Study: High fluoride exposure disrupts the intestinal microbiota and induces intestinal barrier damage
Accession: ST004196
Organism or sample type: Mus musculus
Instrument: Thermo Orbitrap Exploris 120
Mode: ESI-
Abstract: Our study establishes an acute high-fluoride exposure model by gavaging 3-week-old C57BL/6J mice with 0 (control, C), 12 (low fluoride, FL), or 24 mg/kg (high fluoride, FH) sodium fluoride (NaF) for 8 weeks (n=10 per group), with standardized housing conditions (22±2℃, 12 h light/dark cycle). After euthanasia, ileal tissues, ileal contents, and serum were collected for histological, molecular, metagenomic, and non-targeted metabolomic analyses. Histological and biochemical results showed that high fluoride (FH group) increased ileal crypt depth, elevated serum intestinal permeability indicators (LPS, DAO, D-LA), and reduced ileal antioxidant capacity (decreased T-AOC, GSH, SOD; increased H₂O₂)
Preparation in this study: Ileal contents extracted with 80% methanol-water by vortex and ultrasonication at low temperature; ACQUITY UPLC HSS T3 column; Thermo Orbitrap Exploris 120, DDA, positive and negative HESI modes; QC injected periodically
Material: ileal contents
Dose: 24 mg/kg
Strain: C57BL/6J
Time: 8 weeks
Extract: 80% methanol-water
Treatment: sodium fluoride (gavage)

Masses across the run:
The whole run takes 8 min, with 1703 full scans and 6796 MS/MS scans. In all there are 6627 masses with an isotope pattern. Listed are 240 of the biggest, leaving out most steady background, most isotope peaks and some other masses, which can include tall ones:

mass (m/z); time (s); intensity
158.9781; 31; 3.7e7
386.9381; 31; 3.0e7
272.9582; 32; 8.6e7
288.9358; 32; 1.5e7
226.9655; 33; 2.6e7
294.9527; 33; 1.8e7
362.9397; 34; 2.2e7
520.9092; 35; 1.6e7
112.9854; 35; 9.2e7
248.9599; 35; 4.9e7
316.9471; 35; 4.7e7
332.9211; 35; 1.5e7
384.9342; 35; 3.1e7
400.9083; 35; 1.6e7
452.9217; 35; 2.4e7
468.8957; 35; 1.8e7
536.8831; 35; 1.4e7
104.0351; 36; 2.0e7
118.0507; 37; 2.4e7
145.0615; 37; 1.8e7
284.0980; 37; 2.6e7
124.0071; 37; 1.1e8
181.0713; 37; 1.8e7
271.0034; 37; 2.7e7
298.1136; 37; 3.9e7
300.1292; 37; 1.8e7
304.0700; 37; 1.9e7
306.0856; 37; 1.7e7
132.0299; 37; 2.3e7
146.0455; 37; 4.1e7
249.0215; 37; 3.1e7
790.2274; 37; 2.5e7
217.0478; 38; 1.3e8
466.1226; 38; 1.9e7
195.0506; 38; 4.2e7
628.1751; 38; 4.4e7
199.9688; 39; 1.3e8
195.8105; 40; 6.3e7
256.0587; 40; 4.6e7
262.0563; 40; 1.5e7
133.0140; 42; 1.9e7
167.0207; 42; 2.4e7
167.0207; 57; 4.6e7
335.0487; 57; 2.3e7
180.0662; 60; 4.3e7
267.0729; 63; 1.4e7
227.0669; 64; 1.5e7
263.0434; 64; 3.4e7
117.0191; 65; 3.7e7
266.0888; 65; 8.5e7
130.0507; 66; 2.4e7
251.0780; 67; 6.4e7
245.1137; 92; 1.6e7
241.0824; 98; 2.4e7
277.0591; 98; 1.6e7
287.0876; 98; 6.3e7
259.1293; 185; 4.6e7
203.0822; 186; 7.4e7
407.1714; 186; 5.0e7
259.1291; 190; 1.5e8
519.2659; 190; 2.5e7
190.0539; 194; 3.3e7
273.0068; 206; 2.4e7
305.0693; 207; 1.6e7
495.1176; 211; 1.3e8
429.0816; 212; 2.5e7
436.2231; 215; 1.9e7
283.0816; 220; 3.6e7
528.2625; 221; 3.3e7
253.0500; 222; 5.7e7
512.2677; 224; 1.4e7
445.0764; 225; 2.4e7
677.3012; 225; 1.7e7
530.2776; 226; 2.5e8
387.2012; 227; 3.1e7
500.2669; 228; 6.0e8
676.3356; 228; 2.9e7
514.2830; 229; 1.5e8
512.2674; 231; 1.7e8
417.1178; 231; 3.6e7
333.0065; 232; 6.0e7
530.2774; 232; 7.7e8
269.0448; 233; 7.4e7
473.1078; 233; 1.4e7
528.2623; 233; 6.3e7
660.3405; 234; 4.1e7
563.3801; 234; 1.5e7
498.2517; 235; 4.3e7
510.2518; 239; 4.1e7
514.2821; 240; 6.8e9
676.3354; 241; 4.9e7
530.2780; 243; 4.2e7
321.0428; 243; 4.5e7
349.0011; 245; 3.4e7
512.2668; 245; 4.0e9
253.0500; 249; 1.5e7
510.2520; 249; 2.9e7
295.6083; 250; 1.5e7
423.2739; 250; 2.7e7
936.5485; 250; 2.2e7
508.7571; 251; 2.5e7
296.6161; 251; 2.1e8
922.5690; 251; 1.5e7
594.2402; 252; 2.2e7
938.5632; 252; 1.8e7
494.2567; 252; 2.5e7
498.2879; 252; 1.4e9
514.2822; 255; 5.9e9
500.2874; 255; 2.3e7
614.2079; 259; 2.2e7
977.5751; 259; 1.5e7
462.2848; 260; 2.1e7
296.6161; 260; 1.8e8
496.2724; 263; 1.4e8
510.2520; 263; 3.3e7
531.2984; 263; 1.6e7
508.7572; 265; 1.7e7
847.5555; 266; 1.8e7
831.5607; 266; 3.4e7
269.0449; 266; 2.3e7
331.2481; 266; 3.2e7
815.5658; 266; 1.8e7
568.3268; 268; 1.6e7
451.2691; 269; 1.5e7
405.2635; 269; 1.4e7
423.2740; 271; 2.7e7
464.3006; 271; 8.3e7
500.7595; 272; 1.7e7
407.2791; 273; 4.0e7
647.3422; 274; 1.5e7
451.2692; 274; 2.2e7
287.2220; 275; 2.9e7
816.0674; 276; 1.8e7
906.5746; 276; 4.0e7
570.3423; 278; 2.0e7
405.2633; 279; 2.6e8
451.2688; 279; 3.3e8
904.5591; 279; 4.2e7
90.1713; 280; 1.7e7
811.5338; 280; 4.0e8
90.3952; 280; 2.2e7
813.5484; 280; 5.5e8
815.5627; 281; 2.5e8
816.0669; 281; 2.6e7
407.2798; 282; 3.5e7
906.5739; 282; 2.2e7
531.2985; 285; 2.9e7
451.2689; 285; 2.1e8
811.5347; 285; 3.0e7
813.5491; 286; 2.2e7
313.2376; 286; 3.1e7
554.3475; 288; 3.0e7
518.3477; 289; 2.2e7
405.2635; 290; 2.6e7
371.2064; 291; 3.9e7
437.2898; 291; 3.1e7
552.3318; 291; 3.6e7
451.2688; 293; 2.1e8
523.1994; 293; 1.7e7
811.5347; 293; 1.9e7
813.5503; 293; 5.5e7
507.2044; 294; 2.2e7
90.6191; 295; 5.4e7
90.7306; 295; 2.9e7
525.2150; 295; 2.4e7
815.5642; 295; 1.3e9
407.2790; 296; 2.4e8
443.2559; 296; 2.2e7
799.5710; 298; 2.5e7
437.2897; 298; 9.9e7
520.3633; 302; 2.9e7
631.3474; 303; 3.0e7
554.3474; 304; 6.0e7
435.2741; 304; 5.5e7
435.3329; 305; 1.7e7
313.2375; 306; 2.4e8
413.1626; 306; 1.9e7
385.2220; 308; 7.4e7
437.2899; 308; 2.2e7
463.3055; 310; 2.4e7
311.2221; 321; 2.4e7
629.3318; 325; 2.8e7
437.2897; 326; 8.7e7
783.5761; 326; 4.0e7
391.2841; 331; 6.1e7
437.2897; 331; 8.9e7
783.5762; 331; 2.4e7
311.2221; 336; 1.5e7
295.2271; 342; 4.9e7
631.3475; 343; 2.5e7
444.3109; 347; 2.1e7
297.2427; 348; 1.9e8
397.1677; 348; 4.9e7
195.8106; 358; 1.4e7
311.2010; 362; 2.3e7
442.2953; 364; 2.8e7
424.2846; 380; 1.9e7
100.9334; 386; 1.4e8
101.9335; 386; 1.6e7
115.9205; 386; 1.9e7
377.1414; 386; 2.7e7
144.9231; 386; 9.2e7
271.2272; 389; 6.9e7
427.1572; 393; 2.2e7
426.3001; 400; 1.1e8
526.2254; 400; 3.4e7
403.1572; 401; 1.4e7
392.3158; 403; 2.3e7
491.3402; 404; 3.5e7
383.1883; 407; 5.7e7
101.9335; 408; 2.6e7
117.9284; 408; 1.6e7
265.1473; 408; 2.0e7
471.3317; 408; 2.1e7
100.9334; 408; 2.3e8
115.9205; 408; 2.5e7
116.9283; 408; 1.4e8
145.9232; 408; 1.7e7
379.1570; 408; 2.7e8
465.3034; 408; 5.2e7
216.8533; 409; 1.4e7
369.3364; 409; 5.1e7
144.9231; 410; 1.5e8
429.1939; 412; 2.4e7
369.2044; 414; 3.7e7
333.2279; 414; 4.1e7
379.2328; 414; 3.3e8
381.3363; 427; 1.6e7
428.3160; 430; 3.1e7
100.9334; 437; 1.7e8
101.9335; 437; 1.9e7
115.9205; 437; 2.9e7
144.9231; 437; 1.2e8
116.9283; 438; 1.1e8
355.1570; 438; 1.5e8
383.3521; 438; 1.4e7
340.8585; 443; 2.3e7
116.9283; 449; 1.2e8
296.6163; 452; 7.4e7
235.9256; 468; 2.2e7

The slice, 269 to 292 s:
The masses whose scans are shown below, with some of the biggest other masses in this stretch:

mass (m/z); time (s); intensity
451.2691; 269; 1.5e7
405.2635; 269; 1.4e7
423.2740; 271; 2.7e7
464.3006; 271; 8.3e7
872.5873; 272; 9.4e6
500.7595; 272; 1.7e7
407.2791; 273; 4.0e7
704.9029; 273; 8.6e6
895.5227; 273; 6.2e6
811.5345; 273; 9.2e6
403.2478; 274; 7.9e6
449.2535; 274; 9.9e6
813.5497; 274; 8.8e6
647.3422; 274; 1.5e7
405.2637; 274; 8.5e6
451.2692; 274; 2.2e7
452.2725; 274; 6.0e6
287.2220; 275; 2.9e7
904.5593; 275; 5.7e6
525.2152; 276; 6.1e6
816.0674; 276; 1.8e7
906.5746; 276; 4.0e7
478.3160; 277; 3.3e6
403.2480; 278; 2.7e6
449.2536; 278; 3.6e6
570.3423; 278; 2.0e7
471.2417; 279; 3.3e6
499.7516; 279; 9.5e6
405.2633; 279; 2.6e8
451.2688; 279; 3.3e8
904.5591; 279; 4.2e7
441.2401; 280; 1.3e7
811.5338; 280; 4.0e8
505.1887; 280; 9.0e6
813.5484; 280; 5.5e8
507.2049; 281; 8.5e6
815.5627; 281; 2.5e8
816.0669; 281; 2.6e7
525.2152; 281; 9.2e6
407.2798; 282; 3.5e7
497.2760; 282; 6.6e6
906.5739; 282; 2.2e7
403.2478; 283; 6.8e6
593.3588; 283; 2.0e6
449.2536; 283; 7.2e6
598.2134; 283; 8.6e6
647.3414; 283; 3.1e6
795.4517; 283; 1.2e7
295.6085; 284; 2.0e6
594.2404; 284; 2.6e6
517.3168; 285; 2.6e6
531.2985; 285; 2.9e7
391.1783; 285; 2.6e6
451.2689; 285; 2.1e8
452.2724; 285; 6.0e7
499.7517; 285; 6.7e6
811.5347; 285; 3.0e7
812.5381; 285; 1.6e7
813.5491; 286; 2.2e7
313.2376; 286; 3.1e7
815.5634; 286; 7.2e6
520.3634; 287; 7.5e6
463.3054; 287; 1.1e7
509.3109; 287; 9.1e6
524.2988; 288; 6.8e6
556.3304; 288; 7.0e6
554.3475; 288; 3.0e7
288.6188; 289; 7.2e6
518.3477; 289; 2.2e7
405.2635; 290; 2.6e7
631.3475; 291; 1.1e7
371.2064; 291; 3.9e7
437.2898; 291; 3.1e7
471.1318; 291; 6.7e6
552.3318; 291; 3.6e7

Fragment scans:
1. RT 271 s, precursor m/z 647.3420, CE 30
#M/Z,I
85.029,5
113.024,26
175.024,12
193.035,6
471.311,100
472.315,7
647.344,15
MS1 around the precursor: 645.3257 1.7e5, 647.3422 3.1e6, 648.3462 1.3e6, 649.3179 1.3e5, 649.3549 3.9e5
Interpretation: C35H51O11-; most likely C35H52O11 as [M-H]-. No structure assigned.
Annotated peaks: 85.029 C4H5O2- | 113.024 C5H5O3- | 175.024 C6H7O6- | 193.035 C6H9O7- | 471.311 C29H43O5- | 647.344 C35H51O11- (precursor)

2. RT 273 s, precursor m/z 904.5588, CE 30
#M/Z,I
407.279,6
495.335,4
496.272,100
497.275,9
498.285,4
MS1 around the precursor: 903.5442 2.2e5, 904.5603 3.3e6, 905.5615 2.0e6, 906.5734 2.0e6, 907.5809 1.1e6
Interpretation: Tentative composition C50H82NO11S-. Likely class: Steroids and steroid derivatives.
Possible structures for C50H83NO11S [M-H]- (probability): CC(CCC(=O)OC1CCC2(C)C(C1)CC(O)C1C2CC(O)C2(C)C(C(C)CCC(=O)NCCS(=O)(=O)O)CCC12)C1CCC2C3C(O)CC4CC(O)CCC4(C)C3CC(O)C12C: 0.18 | CC(CCC(=O)NCCS(=O)(=O)OC1CCC2(C)C(C1)CC(O)C1C2CC(O)C2(C)C(C(C)CCC(=O)O)CCC12)C1CCC2C3C(O)CC4CC(O)CCC4(C)C3CC(O)C12C: 0.06 | something else: 0.76
Annotated peaks: 407.279 C24H39O5- | 495.335 C25H51O7S- | 496.272 C26H42NO6S-

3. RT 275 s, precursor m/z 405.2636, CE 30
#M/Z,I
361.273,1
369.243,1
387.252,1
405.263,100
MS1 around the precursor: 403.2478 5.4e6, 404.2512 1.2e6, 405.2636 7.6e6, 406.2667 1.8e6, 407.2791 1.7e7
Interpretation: C24H37O5-; most likely C24H38O5 as [M-H]-. No structure assigned. Likely class: Steroids and steroid derivatives.
Possible structures for C24H38O5 [M-H]- (probability): CC(CCC(=O)O)C1CCC2C3C(CCC12C)C1(C)CCC(O)CC1(O)C3C=O: 0.04 | 3alpha,9alpha-Dihydroxy-11-oxo-5beta-cholan-24-oic Acid, CC(CCC(=O)O)C1CCC2C3CCC4CC(O)CCC4(C)C3(O)C(=O)CC12C: 0.04 | CC(CCC(=O)O)C1CCC2C3C(=O)C(O)C4CC(O)CCC4(C)C3CCC12C: 0.04 | CC(CCC(=O)O)C1CCC2C3CCC4CC(O)CCC4(C)C3C(O)C(=O)C12C: 0.03 | something else: 0.85
Annotated peaks: 361.273 C23H37O3- (loss of CO2) | 369.243 C24H33O3- (loss of 2 H2O) | 387.252 C24H35O4- (loss of H2O) | 405.263 C24H37O5- (precursor)

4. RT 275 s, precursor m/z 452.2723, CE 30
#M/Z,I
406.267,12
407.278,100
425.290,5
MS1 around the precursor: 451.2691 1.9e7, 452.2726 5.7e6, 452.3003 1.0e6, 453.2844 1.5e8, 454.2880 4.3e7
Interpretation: Composition C25H39O7-; not identified further. The selected precursor is its M+1 isotope peak.

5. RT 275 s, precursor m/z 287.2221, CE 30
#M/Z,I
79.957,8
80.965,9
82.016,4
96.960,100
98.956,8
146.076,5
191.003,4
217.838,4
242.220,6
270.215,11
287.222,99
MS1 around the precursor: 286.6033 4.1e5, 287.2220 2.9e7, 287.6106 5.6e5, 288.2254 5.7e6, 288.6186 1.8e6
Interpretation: Composition C16H31O4-; not identified further. A better scan would help confirm this. Much of the strong signal is not assigned to this ion.

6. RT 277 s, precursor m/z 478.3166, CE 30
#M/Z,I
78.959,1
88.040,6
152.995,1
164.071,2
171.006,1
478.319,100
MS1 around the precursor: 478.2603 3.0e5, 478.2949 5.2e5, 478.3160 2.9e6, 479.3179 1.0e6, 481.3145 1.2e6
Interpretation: Tentative composition C27H44NO6-. Likely class: Steroids and steroid derivatives.
Possible structures for C27H45NO6 [M-H]- (probability): Cholylsarcosine, CC(CCC(=O)N(C)CC(=O)O)C1CCC2C3C(O)CC4CC(O)CCC4(C)C3CC(O)C12C: 0.08 | Ala-CA, CC(NC(=O)CCC(C)C1CCC2C3C(O)CC4CC(O)CCC4(C)C3CC(O)C12C)C(=O)O: 0.06 | something else: 0.86
Annotated peaks: 88.040 C3H6NO2- | 164.071 C9H10NO2- | 478.319 C27H44NO6- (precursor)

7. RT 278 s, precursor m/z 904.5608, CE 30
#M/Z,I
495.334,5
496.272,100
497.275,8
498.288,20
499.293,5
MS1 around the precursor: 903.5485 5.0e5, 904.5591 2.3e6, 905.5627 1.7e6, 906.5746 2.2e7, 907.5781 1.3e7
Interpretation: Tentative composition C50H82NO11S-. Likely class: Steroids and steroid derivatives.
Possible structures for C50H83NO11S [M-H]- (probability): CC(CCC(=O)OC1CCC2(C)C(C1)CC(O)C1C2CC(O)C2(C)C(C(C)CCC(=O)NCCS(=O)(=O)O)CCC12)C1CCC2C3C(O)CC4CC(O)CCC4(C)C3CC(O)C12C: 0.18 | CC(CCC(=O)NCCS(=O)(=O)OC1CCC2(C)C(C1)CC(O)C1C2CC(O)C2(C)C(C(C)CCC(=O)O)CCC12)C1CCC2C3C(O)CC4CC(O)CCC4(C)C3CC(O)C12C: 0.06 | something else: 0.76
Annotated peaks: 495.334 C25H51O7S- | 496.272 C26H42NO6S- | 498.288 C26H44NO6S-

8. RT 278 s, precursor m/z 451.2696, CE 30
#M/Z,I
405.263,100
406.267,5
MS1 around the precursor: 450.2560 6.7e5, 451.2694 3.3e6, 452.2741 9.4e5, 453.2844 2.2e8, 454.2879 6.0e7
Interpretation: Composition C25H39O7-; not identified further. Likely class: Steroids and steroid derivatives.
Annotated peaks: 405.263 C24H37O5- (loss of CH2O2)

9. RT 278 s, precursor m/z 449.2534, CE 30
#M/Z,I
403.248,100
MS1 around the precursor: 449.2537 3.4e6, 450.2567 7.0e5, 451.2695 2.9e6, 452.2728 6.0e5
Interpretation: Composition C25H37O7-; not identified further. Likely class: Steroids and steroid derivatives.
Annotated peaks: 403.248 C24H35O5- (loss of CH2O2)

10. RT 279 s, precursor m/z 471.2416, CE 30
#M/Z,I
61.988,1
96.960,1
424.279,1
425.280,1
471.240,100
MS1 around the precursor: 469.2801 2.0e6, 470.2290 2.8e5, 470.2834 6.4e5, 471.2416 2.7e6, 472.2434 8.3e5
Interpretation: Tentative composition C24H39O7S-.

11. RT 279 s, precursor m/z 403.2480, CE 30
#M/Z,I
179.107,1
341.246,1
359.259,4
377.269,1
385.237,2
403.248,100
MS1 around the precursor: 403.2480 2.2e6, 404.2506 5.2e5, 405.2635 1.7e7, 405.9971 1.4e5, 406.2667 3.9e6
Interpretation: Comes out with scan 9, which has this ion among its fragments, so it may be a piece broken off in the ion source. Without that clue: C24H35O5-; most likely C24H36O5 as [M-H]-. No structure assigned. Likely class: Steroids and steroid derivatives.
Possible structures for C24H36O5 [M-H]- (probability): 3alpha,11-Dihydroxy-12-oxo-5beta-chol-9(11)-en-24-oic Acid, CC(CCC(=O)O)C1CCC2C3CCC4CC(O)CCC4(C)C3=C(O)C(=O)C12C: 0.13 | 7alpha,12alpha-dihydroxy-3-oxochol-4-en-24-oate, CC(CCC(=O)O)C1CCC2C3C(O)CC4=CC(=O)CCC4(C)C3CC(O)C12C: 0.09 | CC(CCC(=O)O)C1CCC2C3CC(=O)C4CC(=O)CCC4(C)C3CC(O)C12C: 0.08 | CC(CCC(=O)O)C1CC(=O)C2=C3CCC4CC(O)CCC4(C)C3CC(O)C21C: 0.07 | 6,7-diketolithocholic acid, CC(CCC(=O)O)C1CCC2C3C(=O)C(=O)C4CC(O)CCC4(C)C3CCC12C: 0.05 | something else: 0.58
Annotated peaks: 179.107 C11H15O2- | 359.259 C23H35O3- (loss of CO2) | 385.237 C24H33O4- (loss of H2O) | 403.248 C24H35O5- (precursor)

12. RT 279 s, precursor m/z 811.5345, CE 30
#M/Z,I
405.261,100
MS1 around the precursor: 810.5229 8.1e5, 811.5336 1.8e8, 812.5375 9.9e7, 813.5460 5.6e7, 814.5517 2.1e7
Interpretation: Appears at about the same time as scan 8, and the two masses fit one molecule, C24H38O5, as [M+HCOO]- there and [2M-H]- here. The ion is then C48H75O10-.

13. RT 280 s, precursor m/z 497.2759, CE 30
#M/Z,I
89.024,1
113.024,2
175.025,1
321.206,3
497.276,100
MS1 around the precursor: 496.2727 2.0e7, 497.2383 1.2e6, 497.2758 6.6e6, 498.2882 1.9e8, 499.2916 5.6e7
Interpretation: Tentative composition C26H41O9-. This ion alone may not settle the call.
Annotated peaks: 89.024 C3H5O3- | 113.024 C5H5O3- | 175.025 C6H7O6- | 321.206 C19H29O4- | 497.276 C26H41O9- (precursor)

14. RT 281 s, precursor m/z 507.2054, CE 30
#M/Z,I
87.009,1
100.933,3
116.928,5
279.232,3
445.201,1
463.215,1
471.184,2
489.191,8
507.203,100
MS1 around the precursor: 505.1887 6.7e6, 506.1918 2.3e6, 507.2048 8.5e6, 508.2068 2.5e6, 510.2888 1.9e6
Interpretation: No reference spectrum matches. No confident formula. Mass differences fit 2 H2O to 471.184, CO2 to 463.215.

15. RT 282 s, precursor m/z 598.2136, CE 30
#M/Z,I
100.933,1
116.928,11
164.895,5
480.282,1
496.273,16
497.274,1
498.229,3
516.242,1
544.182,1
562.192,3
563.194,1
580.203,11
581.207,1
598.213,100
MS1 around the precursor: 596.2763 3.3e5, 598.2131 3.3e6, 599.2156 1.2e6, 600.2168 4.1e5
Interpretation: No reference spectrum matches. No confident formula. Mass differences fit H2O to 580.203, 2 H2O to 562.192.

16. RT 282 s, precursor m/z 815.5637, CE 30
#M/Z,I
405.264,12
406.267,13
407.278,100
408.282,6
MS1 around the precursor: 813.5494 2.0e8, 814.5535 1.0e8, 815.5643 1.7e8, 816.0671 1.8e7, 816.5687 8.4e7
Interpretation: Tentative composition C48H79O10-.

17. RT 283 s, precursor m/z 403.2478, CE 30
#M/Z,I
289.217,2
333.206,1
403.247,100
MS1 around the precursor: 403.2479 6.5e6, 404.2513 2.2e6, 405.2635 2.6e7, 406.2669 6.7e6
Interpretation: Tentative composition C24H35O5-.
Annotated peaks: 289.217 C19H29O2- | 333.206 C20H29O4- (loss of C4H6O) | 403.247 C24H35O5- (precursor)

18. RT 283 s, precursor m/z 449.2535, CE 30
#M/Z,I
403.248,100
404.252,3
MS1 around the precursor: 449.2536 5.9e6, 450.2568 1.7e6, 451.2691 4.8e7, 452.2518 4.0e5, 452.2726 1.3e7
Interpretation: Composition C25H37O7-; not identified further. Likely class: Steroids and steroid derivatives.
Annotated peaks: 403.248 C24H35O5- (loss of CH2O2)

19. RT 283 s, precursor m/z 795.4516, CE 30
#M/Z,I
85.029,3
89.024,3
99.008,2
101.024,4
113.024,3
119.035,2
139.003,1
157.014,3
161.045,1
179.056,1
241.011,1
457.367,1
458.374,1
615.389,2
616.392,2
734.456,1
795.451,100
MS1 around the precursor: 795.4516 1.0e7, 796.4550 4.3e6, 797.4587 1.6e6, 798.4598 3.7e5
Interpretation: Composition C42H67O14-; not identified further. Likely class: Prenol lipids.
Annotated peaks: 85.029 C4H5O2- | 89.024 C3H5O3- | 99.008 C4H3O3- | 101.024 C4H5O3- | 113.024 C5H5O3- | 119.035 C4H7O4- | 157.014 C6H5O5- | 161.045 C6H9O5- | 179.056 C6H11O6- | 457.367 C30H49O3- | 615.389 C36H55O8- | 795.451 C42H67O14- (precursor)

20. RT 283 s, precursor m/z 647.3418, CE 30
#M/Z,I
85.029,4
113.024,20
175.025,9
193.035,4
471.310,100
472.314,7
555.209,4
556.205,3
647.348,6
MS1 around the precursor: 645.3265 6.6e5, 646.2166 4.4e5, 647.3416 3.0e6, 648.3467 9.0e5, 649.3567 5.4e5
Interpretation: C35H51O11-; most likely C35H52O11 as [M-H]-. No structure assigned.
Annotated peaks: 113.024 C5H5O3- | 175.025 C6H7O6- | 471.310 C29H43O5- | 647.348 C35H51O11- (precursor)

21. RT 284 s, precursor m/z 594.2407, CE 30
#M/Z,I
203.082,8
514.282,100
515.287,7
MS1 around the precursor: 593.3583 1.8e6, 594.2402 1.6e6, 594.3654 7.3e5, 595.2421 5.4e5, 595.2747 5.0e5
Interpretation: C26H44NO10S2-; most likely C26H45NO10S2 as [M-H]-. No structure assigned. Likely class: Steroids and steroid derivatives.
Possible structures for C26H45NO10S2 [M-H]- (probability): CC(CCC(=O)NCCS(=O)(=O)O)C1CCC2C3C(OS(=O)(=O)O)CC4CC(O)CCC4(C)C3CC(O)C12C: 0.12 | CC(CCC(=O)NCCS(=O)(=O)O)C1CCC2C3C(OS(=O)(=O)O)C(O)C4CC(O)CCC4(C)C3CCC12C: 0.10 | 3-Sulfocholyltaurine, CC(CCC(=O)NCCS(=O)(=O)O)C1CCC2C3C(O)CC4CC(OS(=O)(=O)O)CCC4(C)C3CC(O)C12C: 0.10 | something else: 0.68
Annotated peaks: 514.282 C26H44NO7S- (loss of SO3)

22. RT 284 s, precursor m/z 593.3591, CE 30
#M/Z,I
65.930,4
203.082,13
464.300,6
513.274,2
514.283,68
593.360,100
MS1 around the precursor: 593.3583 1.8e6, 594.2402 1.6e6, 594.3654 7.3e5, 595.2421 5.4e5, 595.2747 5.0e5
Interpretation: [M-H]- of C35H50N2O6; probably Trp-CA, CC(CCC(=O)NC(Cc1c[nH]c2ccccc12)C(=O)O)C1CCC2C3C(O)CC4CC(O)CCC4(C)C3CC(O)C12C or a near isomer. Likely class: Steroids and steroid derivatives.
Possible structures for C35H50N2O6 [M-H]- (probability): Trp-CA, CC(CCC(=O)NC(Cc1c[nH]c2ccccc12)C(=O)O)C1CCC2C3C(O)CC4CC(O)CCC4(C)C3CC(O)C12C: 0.20 | CC(CCC(=O)n1cc(CC(N)C(=O)O)c2ccccc21)C1CCC2C3C(O)CC4CC(O)CCC4(C)C3CC(O)C12C: 0.04 | CC(CCC(=O)NC(Cc1c[nH]c2ccccc12)C(=O)O)C1C(O)CC2C3C(O)CC4CC(O)CCC4(C)C3CCC21C (in silico): 0.03 | something else: 0.73
Annotated peaks: 203.082 C11H11N2O2- | 464.300 C26H42NO6- | 514.283 C32H38N2O4-• | 593.360 C35H49N2O6- (precursor)

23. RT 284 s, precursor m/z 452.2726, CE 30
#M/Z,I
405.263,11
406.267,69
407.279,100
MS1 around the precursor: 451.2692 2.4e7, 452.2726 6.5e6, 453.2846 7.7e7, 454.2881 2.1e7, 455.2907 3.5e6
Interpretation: Composition C25H39O7-; not identified further. Likely class: Steroids and steroid derivatives. The selected precursor is its M+1 isotope peak.

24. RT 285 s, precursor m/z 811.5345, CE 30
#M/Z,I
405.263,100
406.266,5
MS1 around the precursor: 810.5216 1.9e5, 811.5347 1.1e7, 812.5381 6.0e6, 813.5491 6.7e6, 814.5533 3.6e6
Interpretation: Tentative composition C48H75O10-. Likely class: Steroids and steroid derivatives.
Annotated peaks: 405.263 C24H37O5-

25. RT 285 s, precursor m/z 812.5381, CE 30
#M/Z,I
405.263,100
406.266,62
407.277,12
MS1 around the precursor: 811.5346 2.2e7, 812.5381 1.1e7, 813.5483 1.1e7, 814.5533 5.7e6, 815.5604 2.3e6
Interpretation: Composition C48H75O10-; not identified further. The selected precursor is its M+1 isotope peak.

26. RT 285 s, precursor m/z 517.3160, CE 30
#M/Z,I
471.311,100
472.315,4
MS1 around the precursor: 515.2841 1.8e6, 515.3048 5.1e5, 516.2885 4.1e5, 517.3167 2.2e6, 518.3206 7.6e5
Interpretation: Tentative composition C30H45O7-.
Annotated peaks: 471.311 C29H43O5- (loss of CH2O2)

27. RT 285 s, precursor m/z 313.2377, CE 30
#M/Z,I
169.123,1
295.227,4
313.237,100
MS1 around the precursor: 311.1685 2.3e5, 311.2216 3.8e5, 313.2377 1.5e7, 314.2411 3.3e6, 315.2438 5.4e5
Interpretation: Composition C18H33O4-; not identified further. Possibly formed in the source.
Annotated peaks: 169.123 C10H17O2- | 295.227 C18H31O3- (loss of H2O) | 313.237 C18H33O4- (precursor)

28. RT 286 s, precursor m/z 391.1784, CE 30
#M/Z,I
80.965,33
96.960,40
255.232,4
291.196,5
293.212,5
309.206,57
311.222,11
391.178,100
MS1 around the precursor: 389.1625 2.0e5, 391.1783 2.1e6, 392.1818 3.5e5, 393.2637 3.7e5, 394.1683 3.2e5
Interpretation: Composition C18H31O7S-; not identified further.
Annotated peaks: 80.965 HO3S- | 96.960 HO4S- | 255.232 C16H31O2- | 291.196 C18H27O3- | 293.212 C18H29O3- (loss of H2O4S) | 309.206 C18H29O4- (loss of H2O3S) | 311.222 C18H31O4- (loss of SO3) | 391.178 C18H31O7S- (precursor)

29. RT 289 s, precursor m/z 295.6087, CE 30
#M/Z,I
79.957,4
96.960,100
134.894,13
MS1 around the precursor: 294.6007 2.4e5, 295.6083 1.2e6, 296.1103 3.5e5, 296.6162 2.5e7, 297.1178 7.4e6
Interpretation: Reads as inorganic or metal-containing ion.

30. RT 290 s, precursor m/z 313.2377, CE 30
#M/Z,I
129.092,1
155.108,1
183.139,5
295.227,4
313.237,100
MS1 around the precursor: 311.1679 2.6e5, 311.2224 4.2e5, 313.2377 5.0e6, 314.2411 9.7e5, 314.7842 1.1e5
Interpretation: Composition C18H33O4-; not identified further. Likely class: Fatty Acyls. Possibly formed in the source.
Annotated peaks: 129.092 C7H13O2- | 155.108 C9H15O2- | 183.139 C11H19O2- | 295.227 C18H31O3- (loss of H2O) | 313.237 C18H33O4- (precursor)

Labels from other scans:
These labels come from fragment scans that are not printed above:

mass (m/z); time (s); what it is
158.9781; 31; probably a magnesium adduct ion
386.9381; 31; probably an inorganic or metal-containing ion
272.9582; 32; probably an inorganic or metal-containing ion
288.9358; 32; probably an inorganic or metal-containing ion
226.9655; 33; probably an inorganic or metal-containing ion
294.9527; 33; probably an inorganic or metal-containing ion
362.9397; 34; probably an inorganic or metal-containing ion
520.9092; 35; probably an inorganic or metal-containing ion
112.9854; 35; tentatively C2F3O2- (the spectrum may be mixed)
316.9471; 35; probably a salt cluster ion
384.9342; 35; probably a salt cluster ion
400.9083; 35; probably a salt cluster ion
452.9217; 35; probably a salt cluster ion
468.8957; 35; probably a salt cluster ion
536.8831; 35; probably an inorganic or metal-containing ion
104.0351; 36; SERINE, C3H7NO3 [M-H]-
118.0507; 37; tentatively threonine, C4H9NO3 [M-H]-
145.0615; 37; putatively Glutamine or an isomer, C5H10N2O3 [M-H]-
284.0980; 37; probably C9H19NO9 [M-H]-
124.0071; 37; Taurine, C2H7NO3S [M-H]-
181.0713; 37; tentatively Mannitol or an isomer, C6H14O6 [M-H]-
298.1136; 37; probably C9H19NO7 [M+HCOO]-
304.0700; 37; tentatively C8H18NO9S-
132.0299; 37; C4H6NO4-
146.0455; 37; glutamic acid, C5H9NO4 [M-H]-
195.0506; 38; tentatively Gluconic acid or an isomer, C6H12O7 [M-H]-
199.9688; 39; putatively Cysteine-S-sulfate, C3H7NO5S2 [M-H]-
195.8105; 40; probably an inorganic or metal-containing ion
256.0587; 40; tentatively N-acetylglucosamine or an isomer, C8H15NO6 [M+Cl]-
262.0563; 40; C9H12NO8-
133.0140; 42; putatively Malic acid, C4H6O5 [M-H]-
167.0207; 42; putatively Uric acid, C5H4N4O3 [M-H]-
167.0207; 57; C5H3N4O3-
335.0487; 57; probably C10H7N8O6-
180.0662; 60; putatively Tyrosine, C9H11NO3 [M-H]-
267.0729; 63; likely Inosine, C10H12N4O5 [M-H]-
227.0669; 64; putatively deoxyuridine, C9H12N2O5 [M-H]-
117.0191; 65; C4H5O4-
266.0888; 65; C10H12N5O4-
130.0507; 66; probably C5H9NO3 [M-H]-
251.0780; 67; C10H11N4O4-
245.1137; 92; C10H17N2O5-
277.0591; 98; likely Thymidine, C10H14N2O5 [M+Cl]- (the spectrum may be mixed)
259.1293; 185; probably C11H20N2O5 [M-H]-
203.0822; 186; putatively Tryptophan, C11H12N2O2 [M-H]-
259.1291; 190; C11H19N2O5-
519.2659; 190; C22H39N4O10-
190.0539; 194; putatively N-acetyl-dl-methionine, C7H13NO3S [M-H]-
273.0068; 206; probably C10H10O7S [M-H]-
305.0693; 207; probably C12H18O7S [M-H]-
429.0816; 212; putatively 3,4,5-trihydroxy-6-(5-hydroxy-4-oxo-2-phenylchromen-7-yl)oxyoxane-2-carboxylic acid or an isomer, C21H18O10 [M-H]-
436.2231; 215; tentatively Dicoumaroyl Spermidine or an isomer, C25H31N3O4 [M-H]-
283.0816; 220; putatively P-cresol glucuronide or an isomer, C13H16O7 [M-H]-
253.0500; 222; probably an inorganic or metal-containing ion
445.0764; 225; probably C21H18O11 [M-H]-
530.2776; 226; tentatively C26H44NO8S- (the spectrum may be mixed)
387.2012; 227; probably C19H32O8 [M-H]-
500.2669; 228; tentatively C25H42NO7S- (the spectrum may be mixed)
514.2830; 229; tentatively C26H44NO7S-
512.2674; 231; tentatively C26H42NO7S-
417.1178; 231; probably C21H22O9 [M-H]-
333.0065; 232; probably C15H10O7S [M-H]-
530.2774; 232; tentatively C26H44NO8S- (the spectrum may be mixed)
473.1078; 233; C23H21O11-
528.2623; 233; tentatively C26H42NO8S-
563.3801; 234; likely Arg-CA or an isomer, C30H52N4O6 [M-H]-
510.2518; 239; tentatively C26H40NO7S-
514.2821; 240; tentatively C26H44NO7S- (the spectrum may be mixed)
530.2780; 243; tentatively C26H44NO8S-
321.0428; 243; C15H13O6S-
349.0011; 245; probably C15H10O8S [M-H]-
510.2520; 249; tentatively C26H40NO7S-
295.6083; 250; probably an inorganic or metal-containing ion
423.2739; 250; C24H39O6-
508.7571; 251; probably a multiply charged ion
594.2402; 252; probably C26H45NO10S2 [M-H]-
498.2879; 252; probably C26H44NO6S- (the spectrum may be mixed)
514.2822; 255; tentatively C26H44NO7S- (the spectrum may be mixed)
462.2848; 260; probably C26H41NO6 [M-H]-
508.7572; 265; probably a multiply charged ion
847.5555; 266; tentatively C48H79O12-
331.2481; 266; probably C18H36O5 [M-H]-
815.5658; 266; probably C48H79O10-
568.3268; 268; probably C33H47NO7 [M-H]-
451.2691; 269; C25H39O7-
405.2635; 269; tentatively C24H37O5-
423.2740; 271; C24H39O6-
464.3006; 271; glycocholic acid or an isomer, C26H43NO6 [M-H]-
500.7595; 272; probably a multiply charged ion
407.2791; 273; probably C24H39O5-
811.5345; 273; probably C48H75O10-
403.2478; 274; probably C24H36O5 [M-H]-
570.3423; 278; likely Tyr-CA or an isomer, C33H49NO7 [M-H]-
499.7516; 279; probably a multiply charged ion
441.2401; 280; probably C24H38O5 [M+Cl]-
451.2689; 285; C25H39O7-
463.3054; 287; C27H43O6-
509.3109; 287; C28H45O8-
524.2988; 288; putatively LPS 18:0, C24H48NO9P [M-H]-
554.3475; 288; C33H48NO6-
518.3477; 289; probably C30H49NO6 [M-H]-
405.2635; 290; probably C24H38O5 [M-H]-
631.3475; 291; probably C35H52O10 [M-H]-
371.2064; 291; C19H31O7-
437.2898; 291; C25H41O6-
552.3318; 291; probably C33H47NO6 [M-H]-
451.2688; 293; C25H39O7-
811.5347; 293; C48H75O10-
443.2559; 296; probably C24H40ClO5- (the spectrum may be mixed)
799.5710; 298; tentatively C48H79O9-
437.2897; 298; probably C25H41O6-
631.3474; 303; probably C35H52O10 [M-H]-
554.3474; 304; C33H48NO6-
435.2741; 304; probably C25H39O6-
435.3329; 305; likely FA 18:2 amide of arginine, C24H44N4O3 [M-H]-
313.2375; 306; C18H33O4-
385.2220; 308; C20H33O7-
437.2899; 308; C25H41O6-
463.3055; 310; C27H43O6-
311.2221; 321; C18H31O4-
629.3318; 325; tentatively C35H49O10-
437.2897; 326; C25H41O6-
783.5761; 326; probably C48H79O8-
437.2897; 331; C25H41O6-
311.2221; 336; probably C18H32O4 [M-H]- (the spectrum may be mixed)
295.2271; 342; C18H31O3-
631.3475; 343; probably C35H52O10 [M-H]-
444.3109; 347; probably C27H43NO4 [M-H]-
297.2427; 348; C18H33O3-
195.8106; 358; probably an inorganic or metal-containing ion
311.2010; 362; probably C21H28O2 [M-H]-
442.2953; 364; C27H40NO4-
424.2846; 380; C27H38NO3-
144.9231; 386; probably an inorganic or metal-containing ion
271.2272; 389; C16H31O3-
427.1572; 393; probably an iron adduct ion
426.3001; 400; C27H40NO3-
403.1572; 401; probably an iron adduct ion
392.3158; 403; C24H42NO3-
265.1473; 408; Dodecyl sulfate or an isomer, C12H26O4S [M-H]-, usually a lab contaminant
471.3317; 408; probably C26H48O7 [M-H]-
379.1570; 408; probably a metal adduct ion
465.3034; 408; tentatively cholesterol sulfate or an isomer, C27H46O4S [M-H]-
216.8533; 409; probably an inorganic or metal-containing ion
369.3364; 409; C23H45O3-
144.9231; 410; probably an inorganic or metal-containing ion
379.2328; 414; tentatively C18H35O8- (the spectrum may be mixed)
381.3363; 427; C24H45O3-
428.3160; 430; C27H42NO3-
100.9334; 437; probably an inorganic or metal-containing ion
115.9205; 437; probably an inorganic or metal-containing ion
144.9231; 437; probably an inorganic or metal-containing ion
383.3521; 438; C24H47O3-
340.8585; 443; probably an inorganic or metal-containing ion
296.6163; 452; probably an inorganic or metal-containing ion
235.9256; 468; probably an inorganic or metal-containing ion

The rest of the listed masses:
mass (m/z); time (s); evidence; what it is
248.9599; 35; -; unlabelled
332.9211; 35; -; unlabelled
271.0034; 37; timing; probably [2M+Na-2H]- of the molecule that gives 124.0071 (Taurine)
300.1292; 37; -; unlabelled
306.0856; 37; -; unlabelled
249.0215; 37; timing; probably [2M-H]- of the molecule that gives 124.0071 (Taurine)
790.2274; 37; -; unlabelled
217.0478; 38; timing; probably [M+Cl]- of the molecule that gives 181.0713 (tentatively Mannitol or an isomer)
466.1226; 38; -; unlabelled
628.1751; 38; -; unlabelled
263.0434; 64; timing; probably [M+Cl]- of the molecule that gives 227.0669 (putatively deoxyuridine)
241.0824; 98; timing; probably [M-H]- of the molecule that gives 277.0591 (likely Thymidine)
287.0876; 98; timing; probably [M+HCOO]- of the molecule that gives 277.0591 (likely Thymidine)
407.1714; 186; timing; probably [2M-H]- of the molecule that gives 203.0822 (putatively Tryptophan)
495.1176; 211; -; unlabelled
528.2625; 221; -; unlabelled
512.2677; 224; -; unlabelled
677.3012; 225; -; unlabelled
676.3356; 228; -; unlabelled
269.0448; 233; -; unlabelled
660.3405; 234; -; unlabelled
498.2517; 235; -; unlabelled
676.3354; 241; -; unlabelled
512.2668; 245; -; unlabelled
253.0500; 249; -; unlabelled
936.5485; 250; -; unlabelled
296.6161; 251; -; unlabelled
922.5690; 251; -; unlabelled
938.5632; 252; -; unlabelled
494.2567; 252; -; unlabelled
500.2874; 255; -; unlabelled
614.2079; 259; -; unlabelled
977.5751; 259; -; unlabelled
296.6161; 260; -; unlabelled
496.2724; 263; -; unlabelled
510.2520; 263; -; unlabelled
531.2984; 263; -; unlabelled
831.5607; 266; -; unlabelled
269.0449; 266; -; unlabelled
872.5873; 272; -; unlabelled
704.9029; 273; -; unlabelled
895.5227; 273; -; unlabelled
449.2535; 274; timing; probably [M+HCOO]- of the molecule that gives 403.2478 (C24H36O5)
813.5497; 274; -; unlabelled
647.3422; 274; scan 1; probably C35H52O11 [M-H]-
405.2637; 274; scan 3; probably C24H38O5 [M-H]-
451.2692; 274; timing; probably [M+HCOO]- of the molecule that gives 405.2637 (C24H38O5)
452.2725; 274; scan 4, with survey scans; probably an isotope peak of 451.2692
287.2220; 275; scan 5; probably C16H31O4- (the spectrum may be mixed)
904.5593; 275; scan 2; tentatively C50H82NO11S-
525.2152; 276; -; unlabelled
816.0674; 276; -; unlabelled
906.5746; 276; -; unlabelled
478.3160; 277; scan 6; tentatively C27H44NO6-
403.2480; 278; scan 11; probably C24H36O5 [M-H]-
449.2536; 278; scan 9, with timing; probably [M+HCOO]- of the molecule that gives 403.2480 (C24H36O5)
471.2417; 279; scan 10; tentatively C24H39O7S-
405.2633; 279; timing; probably [M-H]- of the molecule that gives 441.2401 (C24H38O5)
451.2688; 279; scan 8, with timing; probably [M+HCOO]- of the molecule that gives 441.2401 (C24H38O5)
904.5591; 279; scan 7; tentatively C50H82NO11S-
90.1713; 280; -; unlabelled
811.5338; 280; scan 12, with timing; probably [2M-H]- of the molecule that gives 441.2401 (C24H38O5)
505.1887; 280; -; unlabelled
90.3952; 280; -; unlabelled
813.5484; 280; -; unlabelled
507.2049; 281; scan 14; unlabelled
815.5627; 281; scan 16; tentatively C48H79O10-
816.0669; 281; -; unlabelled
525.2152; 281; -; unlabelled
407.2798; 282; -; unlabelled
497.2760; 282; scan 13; tentatively C26H41O9-
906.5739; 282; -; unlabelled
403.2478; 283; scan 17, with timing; C24H35O5-, probably an in-source fragment of the molecule that gives 449.2536 (C25H37O7-)
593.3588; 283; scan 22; likely Trp-CA or an isomer, C35H50N2O6 [M-H]-
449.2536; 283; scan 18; C25H37O7-
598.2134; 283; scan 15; unlabelled
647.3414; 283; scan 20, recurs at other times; probably C35H52O11 [M-H]- (perhaps background, or a peak's tail)
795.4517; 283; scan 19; C42H67O14-
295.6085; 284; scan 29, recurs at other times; probably an inorganic or metal-containing ion (perhaps background, or a peak's tail)
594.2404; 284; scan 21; probably C26H45NO10S2 [M-H]-
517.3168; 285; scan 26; tentatively C30H45O7-
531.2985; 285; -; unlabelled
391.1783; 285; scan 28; C18H31O7S-
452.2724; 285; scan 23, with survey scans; probably an isotope peak of 451.2689
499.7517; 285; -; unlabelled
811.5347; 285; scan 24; tentatively C48H75O10-
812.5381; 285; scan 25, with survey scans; probably an isotope peak of 811.5347
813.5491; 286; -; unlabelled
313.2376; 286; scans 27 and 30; probably C18H33O4-
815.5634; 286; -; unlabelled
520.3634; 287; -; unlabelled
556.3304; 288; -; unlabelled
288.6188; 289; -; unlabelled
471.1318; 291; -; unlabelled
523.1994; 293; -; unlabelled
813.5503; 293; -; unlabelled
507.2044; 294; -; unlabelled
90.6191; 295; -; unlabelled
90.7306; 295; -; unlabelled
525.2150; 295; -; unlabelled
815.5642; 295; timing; probably [2M-H]- of the molecule that gives 443.2559 (C24H40O5)
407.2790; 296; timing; probably [M-H]- of the molecule that gives 443.2559 (C24H40O5)
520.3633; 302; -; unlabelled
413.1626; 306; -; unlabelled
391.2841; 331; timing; probably [M-H]- of the molecule that gives 437.2897 (C24H40O4)
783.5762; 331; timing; probably [2M-H]- of the molecule that gives 437.2897 (C24H40O4)
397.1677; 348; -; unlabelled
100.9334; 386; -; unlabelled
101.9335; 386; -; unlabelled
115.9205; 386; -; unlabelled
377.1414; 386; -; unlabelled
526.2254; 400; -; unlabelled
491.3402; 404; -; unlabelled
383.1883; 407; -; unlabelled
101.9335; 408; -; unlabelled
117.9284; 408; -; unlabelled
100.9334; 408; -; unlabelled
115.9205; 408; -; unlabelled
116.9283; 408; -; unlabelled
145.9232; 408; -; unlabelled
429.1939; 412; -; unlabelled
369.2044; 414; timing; probably [M+Cl]- of the molecule that gives 379.2328 (tentatively C17H34O6)
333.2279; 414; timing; probably [M-H]- of the molecule that gives 379.2328 (tentatively C17H34O6)
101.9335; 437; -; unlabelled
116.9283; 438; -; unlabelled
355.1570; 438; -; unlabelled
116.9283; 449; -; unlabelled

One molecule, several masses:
- At 37 s, 3 masses probably come from one molecule, Taurine (C2H7NO3S): 124.0071 [M-H]-, 249.0215 [2M-H]- and 271.0034 [2M+Na-2H]-.
- At 37 s, 2 masses probably come from one molecule, tentatively Mannitol or an isomer (C6H14O6): 181.0713 [M-H]- and 217.0478 [M+Cl]-.
- At 64 s, 2 masses probably come from one molecule, putatively deoxyuridine (C9H12N2O5): 227.0669 [M-H]- and 263.0434 [M+Cl]-.
- At 98 s, 3 masses probably come from one molecule, likely Thymidine (C10H14N2O5): 277.0591 [M+Cl]-, 241.0824 [M-H]- and 287.0876 [M+HCOO]-.
- At 186 s, 2 masses probably come from one molecule, putatively Tryptophan (C11H12N2O2): 203.0822 [M-H]- and 407.1714 [2M-H]-.
- At 274 s, 2 masses probably come from one molecule, C24H36O5: 403.2478 [M-H]- and 449.2535 [M+HCOO]-.
- At 274 s, 2 masses probably come from one molecule, C24H38O5: 405.2637 [M-H]- and 451.2692 [M+HCOO]-.
- At 278 s, 2 masses probably come from one molecule, C24H36O5: 403.2480 [M-H]- and 449.2536 [M+HCOO]-.
- At 280 s, 4 masses probably come from one molecule, C24H38O5: 441.2401 [M+Cl]-, 405.2633 [M-H]-, 451.2688 [M+HCOO]- and 811.5338 [2M-H]-.
- At 296 s, 3 masses probably come from one molecule, C24H40O5: 443.2559 [M+Cl]-, 407.2790 [M-H]- and 815.5642 [2M-H]-.
- At 331 s, 3 masses probably come from one molecule, C24H40O4: 437.2897 [M+HCOO]-, 391.2841 [M-H]- and 783.5762 [2M-H]-.
- At 414 s, 3 masses probably come from one molecule, C17H34O6: 379.2328 [M+HCOO]-, 333.2279 [M-H]- and 369.2044 [M+Cl]-.